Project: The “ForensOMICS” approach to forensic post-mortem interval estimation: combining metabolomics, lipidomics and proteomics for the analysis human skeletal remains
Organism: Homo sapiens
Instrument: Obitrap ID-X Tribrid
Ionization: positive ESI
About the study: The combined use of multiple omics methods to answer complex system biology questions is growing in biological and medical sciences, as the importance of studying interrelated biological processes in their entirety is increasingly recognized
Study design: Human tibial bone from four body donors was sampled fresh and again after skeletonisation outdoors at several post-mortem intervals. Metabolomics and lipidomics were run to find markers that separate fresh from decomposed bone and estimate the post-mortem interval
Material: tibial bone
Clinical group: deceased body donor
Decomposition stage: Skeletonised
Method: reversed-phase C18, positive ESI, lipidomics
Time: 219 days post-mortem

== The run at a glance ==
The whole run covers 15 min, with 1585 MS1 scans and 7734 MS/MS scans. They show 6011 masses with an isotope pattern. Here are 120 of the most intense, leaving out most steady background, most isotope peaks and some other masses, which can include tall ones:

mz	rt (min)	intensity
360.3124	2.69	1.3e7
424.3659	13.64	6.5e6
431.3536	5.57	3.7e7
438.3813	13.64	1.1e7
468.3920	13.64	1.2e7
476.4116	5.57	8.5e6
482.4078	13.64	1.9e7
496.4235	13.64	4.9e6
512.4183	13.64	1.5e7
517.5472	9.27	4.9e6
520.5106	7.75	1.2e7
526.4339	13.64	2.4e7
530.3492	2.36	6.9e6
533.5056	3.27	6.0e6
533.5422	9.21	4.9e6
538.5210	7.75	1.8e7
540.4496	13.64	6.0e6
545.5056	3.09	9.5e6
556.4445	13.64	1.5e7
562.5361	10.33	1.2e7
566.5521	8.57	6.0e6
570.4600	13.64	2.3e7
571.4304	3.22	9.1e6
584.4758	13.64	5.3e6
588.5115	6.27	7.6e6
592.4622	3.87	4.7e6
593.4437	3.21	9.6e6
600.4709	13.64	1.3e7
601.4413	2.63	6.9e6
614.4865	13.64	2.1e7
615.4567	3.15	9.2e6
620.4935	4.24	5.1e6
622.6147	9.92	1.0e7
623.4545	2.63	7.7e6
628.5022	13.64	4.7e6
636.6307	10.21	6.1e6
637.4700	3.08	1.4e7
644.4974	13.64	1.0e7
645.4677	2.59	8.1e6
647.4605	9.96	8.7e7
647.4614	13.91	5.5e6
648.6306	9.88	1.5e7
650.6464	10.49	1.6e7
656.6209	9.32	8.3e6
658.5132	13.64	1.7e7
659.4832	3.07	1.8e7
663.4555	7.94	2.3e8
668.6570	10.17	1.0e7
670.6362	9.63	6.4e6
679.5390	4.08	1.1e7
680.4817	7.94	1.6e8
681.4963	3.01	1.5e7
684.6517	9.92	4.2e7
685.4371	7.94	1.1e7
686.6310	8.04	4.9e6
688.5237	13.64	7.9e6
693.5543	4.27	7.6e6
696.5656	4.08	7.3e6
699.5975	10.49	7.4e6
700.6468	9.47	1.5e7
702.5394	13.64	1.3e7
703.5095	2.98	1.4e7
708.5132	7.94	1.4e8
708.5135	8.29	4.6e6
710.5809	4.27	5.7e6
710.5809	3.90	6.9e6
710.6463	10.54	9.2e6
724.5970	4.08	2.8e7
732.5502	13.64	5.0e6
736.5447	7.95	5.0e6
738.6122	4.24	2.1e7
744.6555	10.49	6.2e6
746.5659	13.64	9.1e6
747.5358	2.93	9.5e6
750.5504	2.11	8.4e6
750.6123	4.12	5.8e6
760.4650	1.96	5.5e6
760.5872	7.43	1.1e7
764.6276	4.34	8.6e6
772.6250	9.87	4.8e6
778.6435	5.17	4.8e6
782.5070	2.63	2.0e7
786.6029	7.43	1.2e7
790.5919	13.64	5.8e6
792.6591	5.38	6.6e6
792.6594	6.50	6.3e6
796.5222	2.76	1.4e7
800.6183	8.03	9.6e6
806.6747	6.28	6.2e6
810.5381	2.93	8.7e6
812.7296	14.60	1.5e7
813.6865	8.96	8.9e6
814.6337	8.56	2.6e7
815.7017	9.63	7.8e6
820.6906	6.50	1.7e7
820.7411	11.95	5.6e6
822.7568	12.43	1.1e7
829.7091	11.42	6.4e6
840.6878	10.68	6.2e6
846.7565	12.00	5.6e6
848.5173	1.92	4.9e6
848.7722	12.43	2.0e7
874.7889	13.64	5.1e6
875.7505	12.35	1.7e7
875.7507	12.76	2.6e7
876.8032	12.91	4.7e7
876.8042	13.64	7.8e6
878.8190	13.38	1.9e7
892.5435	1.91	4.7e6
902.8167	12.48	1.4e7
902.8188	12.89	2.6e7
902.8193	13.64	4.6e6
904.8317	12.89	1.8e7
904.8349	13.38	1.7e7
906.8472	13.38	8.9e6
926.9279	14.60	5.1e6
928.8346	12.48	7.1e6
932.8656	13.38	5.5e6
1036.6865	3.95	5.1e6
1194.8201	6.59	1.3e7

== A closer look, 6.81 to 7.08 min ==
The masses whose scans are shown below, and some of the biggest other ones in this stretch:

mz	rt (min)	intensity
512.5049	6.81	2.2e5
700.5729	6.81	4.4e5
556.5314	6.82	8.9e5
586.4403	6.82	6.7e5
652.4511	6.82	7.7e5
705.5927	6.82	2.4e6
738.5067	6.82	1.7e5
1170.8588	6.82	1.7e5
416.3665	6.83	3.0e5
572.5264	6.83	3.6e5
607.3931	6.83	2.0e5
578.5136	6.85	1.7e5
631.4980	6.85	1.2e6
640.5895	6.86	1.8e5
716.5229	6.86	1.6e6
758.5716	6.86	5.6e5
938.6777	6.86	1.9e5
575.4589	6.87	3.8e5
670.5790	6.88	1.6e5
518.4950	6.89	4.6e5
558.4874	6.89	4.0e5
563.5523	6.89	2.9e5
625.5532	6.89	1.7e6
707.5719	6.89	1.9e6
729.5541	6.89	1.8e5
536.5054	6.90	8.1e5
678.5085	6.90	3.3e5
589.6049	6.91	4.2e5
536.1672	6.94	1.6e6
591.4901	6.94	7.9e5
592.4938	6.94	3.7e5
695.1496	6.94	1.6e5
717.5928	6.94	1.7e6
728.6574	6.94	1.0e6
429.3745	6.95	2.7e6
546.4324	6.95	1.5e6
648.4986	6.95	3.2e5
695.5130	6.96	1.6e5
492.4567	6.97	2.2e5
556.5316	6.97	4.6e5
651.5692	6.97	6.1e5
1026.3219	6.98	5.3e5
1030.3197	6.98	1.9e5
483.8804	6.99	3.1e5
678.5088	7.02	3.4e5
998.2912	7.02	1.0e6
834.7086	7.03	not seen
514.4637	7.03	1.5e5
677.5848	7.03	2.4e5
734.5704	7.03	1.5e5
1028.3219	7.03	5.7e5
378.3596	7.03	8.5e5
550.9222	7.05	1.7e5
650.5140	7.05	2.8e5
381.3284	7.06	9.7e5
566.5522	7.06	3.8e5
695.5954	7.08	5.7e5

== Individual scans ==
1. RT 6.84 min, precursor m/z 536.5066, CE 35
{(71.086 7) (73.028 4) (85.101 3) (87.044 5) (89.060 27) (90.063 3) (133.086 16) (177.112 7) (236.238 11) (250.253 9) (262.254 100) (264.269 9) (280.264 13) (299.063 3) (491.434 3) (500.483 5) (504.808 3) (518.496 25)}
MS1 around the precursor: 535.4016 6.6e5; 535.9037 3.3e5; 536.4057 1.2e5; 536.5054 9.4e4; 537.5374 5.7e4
A weak lead: Cer 34:2;O2, C34H65NO3, [M+H]+. Confidence 0.55. The spectrum may be mixed.
Fragment ions: 71.086: C5H11+ | 87.044: C4H7O2+ | 236.238: C16H30N+ | 250.253: C17H32N+ | 262.254: C18H32N+ | 264.269: C18H34N+ | 280.264: C18H34NO+ | 500.483: C34H62NO+ loss of 2 H2O | 518.496: C34H64NO2+ loss of H2O

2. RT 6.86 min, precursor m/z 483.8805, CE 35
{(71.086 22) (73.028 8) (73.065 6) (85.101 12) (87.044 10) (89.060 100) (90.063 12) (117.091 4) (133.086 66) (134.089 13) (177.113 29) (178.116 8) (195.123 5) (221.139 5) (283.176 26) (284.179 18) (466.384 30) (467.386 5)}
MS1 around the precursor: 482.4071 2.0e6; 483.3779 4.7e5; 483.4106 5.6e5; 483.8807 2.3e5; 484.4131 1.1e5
Small ions: 89.060 C4H9O2+, 87.044 C4H7O2+, 85.101 C6H13+, 73.065 C4H9O+, 73.028 C3H5O2+, 71.086 C5H11+. Possible markers: 89.060 (polyethylene glycol unit). The spectrum may be mixed.

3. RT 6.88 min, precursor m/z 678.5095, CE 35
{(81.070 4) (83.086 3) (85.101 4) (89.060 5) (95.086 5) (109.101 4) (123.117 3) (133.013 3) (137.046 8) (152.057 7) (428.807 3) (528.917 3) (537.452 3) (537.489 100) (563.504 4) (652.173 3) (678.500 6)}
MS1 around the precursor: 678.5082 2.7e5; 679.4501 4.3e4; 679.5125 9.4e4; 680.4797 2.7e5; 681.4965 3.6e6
[M+H]+ of PE 31:0, C36H72NO8P (rule-based lipid annotation).
Fragment ions: 81.070: C6H9+ | 95.086: C7H11+ | 537.489: C34H65O4+ | 678.500: C36H73NO8P+ (precursor)

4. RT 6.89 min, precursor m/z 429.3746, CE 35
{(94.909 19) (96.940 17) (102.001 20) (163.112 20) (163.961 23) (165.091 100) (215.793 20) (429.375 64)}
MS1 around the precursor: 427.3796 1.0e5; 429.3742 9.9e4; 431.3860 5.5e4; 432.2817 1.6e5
Best ion formula, uncertain: C29H49O2+. This scan alone may not settle the call. Confidence 0.89.
Fragment ions: 163.112: C11H15O+ | 165.091: C10H13O2+ | 429.375: C29H49O2+ (precursor)

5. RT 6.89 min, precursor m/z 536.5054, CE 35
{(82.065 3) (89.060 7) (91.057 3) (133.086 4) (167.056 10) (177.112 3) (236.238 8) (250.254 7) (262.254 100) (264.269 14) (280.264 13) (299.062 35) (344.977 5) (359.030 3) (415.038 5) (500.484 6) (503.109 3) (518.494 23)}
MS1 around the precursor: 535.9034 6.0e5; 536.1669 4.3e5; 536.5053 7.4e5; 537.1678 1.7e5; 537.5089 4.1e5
A weak lead: Cer 34:2;O2, C34H65NO3, [M+H]+. Confidence 0.51. The spectrum may be mixed.
Fragment ions: 236.238: C16H30N+ | 250.254: C17H32N+ | 262.254: C18H32N+ | 264.269: C18H34N+ | 280.264: C18H34NO+ | 500.484: C34H62NO+ loss of 2 H2O | 518.494: C34H64NO2+ loss of H2O

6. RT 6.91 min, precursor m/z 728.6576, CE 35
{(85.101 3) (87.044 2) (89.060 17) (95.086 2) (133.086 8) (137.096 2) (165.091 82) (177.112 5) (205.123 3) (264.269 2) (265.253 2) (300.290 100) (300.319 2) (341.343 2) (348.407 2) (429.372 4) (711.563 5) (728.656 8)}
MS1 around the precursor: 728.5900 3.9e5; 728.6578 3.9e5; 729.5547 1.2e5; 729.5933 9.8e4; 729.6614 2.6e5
Formula candidates: C47H86NO4+ 0.84. Top candidate: [M+NH4]+ of C47H82O4. Assuming C47H86NO4+: fragments: 300.290 C18H38NO2+, 165.091 C10H13O2+. The spectrum may be mixed.

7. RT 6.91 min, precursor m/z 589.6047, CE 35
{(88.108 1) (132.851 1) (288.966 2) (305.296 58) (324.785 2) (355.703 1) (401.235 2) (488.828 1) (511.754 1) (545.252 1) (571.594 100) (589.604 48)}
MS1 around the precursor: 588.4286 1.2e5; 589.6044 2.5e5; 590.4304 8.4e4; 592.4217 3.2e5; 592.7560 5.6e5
Best ion formula, uncertain: C39H77N2O+. This scan alone may not settle the call. Confidence 0.75.
Fragment ions: 305.296: C20H37N2+ | 571.594: C39H75N2+ loss of H2O | 589.604: C39H77N2O+ (precursor)

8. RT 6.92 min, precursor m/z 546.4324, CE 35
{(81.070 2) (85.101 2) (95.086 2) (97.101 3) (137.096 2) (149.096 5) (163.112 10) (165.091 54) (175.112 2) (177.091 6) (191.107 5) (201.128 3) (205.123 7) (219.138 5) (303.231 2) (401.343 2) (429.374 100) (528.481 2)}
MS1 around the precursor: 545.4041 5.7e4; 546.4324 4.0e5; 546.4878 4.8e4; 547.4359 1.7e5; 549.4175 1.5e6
Best ion formula, uncertain: C37H56NO2+. Confidence 0.66.
Fragment ions: 149.096: C10H13O+ | 163.112: C11H15O+ | 165.091: C10H13O2+ | 177.091: C11H13O2+ | 191.107: C12H15O2+ | 205.123: C13H17O2+ | 219.138: C14H19O2+ | 429.374: C29H49O2+

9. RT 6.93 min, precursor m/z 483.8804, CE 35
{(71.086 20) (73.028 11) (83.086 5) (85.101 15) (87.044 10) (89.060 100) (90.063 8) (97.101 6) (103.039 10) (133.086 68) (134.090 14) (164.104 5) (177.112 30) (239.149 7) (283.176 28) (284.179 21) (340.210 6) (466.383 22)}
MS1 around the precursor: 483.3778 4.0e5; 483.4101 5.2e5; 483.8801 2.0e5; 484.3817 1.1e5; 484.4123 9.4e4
Small ions: 103.039 C4H7O3+, 97.101 C7H13+, 89.060 C4H9O2+, 87.044 C4H7O2+, 85.101 C6H13+, 73.028 C3H5O2+, 71.086 C5H11+. Possible markers: 89.060 (polyethylene glycol unit). The spectrum may be mixed.

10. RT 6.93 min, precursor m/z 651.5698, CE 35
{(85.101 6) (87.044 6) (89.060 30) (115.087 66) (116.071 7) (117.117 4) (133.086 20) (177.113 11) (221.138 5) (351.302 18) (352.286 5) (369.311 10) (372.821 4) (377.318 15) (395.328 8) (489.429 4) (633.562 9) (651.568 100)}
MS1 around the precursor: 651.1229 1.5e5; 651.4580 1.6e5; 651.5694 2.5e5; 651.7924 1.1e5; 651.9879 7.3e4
Small ions: 116.071 C5H10NO2+, 115.087 C5H11N2O+, 89.060 C4H9O2+, 87.044 C4H7O2+, 85.101 C6H13+. Possible markers: 89.060 (polyethylene glycol unit). The spectrum may be mixed.

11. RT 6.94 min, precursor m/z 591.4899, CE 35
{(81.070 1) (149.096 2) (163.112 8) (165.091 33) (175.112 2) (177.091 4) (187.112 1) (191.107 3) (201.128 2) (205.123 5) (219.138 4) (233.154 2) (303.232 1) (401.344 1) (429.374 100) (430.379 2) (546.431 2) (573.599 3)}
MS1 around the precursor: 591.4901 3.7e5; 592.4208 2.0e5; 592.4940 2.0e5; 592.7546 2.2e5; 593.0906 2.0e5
Small ions: 165.091 C10H13O2+, 163.112 C11H15O+.

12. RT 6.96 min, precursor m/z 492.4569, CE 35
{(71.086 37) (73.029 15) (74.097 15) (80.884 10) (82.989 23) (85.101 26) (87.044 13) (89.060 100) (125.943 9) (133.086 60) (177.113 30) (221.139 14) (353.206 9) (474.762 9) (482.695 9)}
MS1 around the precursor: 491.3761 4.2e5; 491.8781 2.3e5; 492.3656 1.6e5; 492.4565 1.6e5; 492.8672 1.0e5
Small ions: 89.060 C4H9O2+, 87.044 C4H7O2+, 85.101 C6H13+, 74.097 C4H12N+, 73.029 C3H5O2+, 71.086 C5H11+. Possible markers: 89.060 (polyethylene glycol unit). The spectrum may be mixed.

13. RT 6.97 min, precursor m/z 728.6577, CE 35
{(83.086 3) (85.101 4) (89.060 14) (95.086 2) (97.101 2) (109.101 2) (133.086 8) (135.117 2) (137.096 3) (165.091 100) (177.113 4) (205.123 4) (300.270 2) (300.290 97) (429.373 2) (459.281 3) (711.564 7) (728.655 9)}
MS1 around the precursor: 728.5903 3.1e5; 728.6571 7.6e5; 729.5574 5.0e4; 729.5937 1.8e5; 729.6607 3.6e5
Formula candidates: C47H86NO4+ 0.84. Top candidate: [M+NH4]+ of C47H82O4. Assuming C47H86NO4+: assigned product ions: 300.290 C18H38NO2+, 165.091 C10H13O2+, 85.101 C6H13+.

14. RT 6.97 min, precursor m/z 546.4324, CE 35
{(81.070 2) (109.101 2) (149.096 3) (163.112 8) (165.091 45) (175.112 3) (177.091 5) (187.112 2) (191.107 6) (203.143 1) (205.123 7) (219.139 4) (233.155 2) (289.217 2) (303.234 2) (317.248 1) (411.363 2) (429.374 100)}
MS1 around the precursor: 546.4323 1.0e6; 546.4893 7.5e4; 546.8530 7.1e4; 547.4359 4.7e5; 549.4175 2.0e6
Best ion formula, uncertain: C37H56NO2+. Confidence 0.66.
Fragment ions: 163.112: C11H15O+ | 165.091: C10H13O2+ | 177.091: C11H13O2+ | 191.107: C12H15O2+ | 205.123: C13H17O2+ | 219.139: C14H19O2+ | 429.374: C29H49O2+

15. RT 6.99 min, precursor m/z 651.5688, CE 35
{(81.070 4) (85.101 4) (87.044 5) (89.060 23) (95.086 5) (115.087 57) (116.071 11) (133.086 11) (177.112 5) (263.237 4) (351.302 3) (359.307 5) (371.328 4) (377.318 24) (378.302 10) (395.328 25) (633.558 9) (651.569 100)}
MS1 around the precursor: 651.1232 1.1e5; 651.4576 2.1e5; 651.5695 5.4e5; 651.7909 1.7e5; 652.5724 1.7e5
Losses from the precursor: H2O to 633.558. Small ions: 116.071 C5H10NO2+, 115.087 C5H11N2O+, 95.086 C7H11+, 89.060 C4H9O2+, 87.044 C4H7O2+, 85.101 C6H13+, 81.070 C6H9+. Possible markers: 89.060 (polyethylene glycol unit).

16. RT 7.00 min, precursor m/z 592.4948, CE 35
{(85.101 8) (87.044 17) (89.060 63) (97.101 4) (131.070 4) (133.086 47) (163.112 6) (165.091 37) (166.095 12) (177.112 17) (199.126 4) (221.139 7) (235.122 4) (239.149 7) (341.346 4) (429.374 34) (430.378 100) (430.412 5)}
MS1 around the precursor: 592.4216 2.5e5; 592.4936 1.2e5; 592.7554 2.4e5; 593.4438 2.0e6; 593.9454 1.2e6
Best ion formula, uncertain: C36H66NO5+. This spectrum alone may not be enough to confirm it. Confidence 0.57. The spectrum may be mixed.
Fragment ions: 85.101: C6H13+ | 87.044: C4H7O2+ | 97.101: C7H13+ | 131.070: C6H11O3+ | 163.112: C11H15O+ | 165.091: C10H13O2+ | 429.374: C29H49O2+

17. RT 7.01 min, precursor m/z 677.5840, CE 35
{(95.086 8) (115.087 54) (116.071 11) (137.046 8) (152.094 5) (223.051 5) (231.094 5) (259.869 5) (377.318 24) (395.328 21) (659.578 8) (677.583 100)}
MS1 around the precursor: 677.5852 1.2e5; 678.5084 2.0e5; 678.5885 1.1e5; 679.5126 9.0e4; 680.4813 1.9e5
Ion C41H77N2O5+, likely [M+H]+ of C41H76N2O5; structure open. Confidence 0.87. Class: Carboxylic acids and derivatives.
Fragment ions: 95.086: C7H11+ | 115.087: C5H11N2O+ | 116.071: C5H10NO2+ | 395.328: C23H43N2O3+ | 677.583: C41H77N2O5+ (precursor)
Ranked candidates for C41H76N2O5 [M+H]+: CCCCCCCCC=CCCCCCCCC(=O)OC(C=CCCCCCCCC)CCCCCCC(=O)NC(CCCN)C(=O)O: 0.06 | CCCCCCCCC=CCCCCCCCC(=O)OC(CCCCCC=CCCCCCCCC)CC(=O)NC(CCCN)C(=O)O (in silico): 0.05 | something else: 0.89

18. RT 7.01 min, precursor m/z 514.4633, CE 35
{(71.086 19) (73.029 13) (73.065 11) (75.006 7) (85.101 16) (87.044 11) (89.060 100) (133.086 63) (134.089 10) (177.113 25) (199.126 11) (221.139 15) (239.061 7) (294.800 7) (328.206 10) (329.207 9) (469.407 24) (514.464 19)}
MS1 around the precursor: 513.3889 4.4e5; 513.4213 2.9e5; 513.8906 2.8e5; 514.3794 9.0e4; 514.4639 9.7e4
Small ions: 89.060 C4H9O2+, 87.044 C4H7O2+, 85.101 C6H13+, 73.065 C4H9O+, 73.029 C3H5O2+, 71.086 C5H11+. Possible markers: 89.060 (polyethylene glycol unit). The spectrum may be mixed.

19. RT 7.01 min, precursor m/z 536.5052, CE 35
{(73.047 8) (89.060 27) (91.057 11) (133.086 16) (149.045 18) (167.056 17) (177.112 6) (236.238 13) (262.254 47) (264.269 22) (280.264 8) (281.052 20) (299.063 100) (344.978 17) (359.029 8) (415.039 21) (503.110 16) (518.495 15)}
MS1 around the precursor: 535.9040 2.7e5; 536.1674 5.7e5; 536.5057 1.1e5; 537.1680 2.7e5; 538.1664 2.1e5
Small ions: 89.060 C4H9O2+. Possible markers: 89.060 (polyethylene glycol unit). The spectrum may be mixed.

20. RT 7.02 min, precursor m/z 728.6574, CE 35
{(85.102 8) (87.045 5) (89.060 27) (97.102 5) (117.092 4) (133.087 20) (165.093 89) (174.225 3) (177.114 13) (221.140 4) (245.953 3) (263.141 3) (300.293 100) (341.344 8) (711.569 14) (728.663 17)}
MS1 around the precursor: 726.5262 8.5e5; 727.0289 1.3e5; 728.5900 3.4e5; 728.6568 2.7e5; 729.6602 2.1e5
Small ions: 97.102 C7H13+, 85.102 C6H13+. The spectrum may be mixed.

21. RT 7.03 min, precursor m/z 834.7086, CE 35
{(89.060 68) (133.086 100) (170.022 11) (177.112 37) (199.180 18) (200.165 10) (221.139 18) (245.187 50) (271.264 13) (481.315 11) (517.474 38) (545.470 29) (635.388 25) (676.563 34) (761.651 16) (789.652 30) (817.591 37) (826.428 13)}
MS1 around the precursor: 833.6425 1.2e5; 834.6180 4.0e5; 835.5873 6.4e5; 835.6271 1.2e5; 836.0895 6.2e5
Small ions: 89.060 C4H9O2+. Possible markers: 89.060 (polyethylene glycol unit).

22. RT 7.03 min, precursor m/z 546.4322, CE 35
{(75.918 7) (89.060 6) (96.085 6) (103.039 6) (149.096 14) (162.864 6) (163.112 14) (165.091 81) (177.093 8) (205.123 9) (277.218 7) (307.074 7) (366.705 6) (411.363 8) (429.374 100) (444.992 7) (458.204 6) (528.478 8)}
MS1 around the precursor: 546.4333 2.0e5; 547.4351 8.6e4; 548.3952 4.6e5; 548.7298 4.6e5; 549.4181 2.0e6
Best ion formula, uncertain: C37H56NO2+. Confidence 0.66.
Fragment ions: 149.096: C10H13O+ | 163.112: C11H15O+ | 165.091: C10H13O2+ | 205.123: C13H17O2+ | 411.363: C29H47O+ | 429.374: C29H49O2+

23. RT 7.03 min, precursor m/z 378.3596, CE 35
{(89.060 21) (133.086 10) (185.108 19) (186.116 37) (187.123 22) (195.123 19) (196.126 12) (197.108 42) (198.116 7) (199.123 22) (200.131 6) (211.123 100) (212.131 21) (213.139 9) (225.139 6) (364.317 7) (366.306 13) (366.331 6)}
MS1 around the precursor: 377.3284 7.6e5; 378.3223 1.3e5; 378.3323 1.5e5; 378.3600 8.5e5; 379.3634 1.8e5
Small ions: 89.060 C4H9O2+. Possible markers: 89.060 (polyethylene glycol unit).

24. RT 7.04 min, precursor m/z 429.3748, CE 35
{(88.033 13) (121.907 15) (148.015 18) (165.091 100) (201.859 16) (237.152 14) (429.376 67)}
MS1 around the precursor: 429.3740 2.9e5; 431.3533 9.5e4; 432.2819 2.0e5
The ion is C29H49O2+. This scan alone may not settle the call. Confidence 0.94.
Fragment ions: 165.091: C10H13O2+ | 429.376: C29H49O2+ (precursor)

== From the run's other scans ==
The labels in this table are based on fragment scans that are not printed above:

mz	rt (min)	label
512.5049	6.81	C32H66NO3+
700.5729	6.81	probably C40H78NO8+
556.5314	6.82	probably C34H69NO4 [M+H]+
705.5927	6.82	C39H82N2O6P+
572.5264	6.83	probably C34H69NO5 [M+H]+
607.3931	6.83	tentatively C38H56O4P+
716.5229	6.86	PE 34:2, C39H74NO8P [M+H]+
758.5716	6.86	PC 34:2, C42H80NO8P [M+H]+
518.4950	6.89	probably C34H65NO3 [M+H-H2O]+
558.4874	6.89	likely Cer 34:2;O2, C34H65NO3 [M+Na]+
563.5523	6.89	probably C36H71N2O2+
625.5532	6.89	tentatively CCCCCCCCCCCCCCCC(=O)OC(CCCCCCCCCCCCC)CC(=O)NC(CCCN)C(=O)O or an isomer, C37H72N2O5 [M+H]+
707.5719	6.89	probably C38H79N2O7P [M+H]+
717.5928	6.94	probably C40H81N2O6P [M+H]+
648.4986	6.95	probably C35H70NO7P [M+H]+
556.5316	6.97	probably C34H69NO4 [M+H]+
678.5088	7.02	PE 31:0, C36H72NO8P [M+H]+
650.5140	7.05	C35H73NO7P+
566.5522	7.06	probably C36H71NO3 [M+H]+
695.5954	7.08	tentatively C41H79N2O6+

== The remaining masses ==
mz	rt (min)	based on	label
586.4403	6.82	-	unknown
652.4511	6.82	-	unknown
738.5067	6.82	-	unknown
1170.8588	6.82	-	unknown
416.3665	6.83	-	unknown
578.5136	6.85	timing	probably [M+Na]+ of the molecule that gives 556.5314 (C34H69NO4)
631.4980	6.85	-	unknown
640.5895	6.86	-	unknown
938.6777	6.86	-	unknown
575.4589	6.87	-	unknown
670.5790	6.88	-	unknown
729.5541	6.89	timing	probably [M+Na]+ of the molecule that gives 707.5719 (C38H79N2O7P)
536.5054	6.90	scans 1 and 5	tentatively Cer 34:2;O2, C34H65NO3 [M+H]+ (the spectrum may be mixed)
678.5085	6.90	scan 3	PE 31:0, C36H72NO8P [M+H]+
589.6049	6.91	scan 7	tentatively C39H77N2O+
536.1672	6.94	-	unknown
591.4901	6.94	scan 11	unknown
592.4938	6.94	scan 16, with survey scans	probably an isotope peak of 591.4901, and not the ion that its scan alone suggests
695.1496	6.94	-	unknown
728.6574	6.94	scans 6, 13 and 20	unknown
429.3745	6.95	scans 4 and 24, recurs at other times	tentatively C29H49O2+ (perhaps background, or a peak's tail)
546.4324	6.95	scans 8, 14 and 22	tentatively C37H56NO2+
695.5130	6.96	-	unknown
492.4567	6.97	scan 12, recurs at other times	unknown (perhaps background, or a peak's tail)
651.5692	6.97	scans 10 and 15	unknown
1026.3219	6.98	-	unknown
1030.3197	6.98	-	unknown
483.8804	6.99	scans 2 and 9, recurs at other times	unknown (perhaps background, or a peak's tail)
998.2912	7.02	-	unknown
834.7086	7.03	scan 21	unknown
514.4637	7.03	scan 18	unknown
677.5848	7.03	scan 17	probably C41H76N2O5 [M+H]+
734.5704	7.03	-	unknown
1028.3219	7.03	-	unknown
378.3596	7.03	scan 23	unknown
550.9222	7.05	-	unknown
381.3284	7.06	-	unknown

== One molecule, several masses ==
- At 6.82 min, 2 masses probably come from one molecule, C34H69NO4: 556.5314 [M+H]+ and 578.5136 [M+Na]+.
- At 6.89 min, 2 masses probably come from one molecule, C38H79N2O7P: 707.5719 [M+H]+ and 729.5541 [M+Na]+.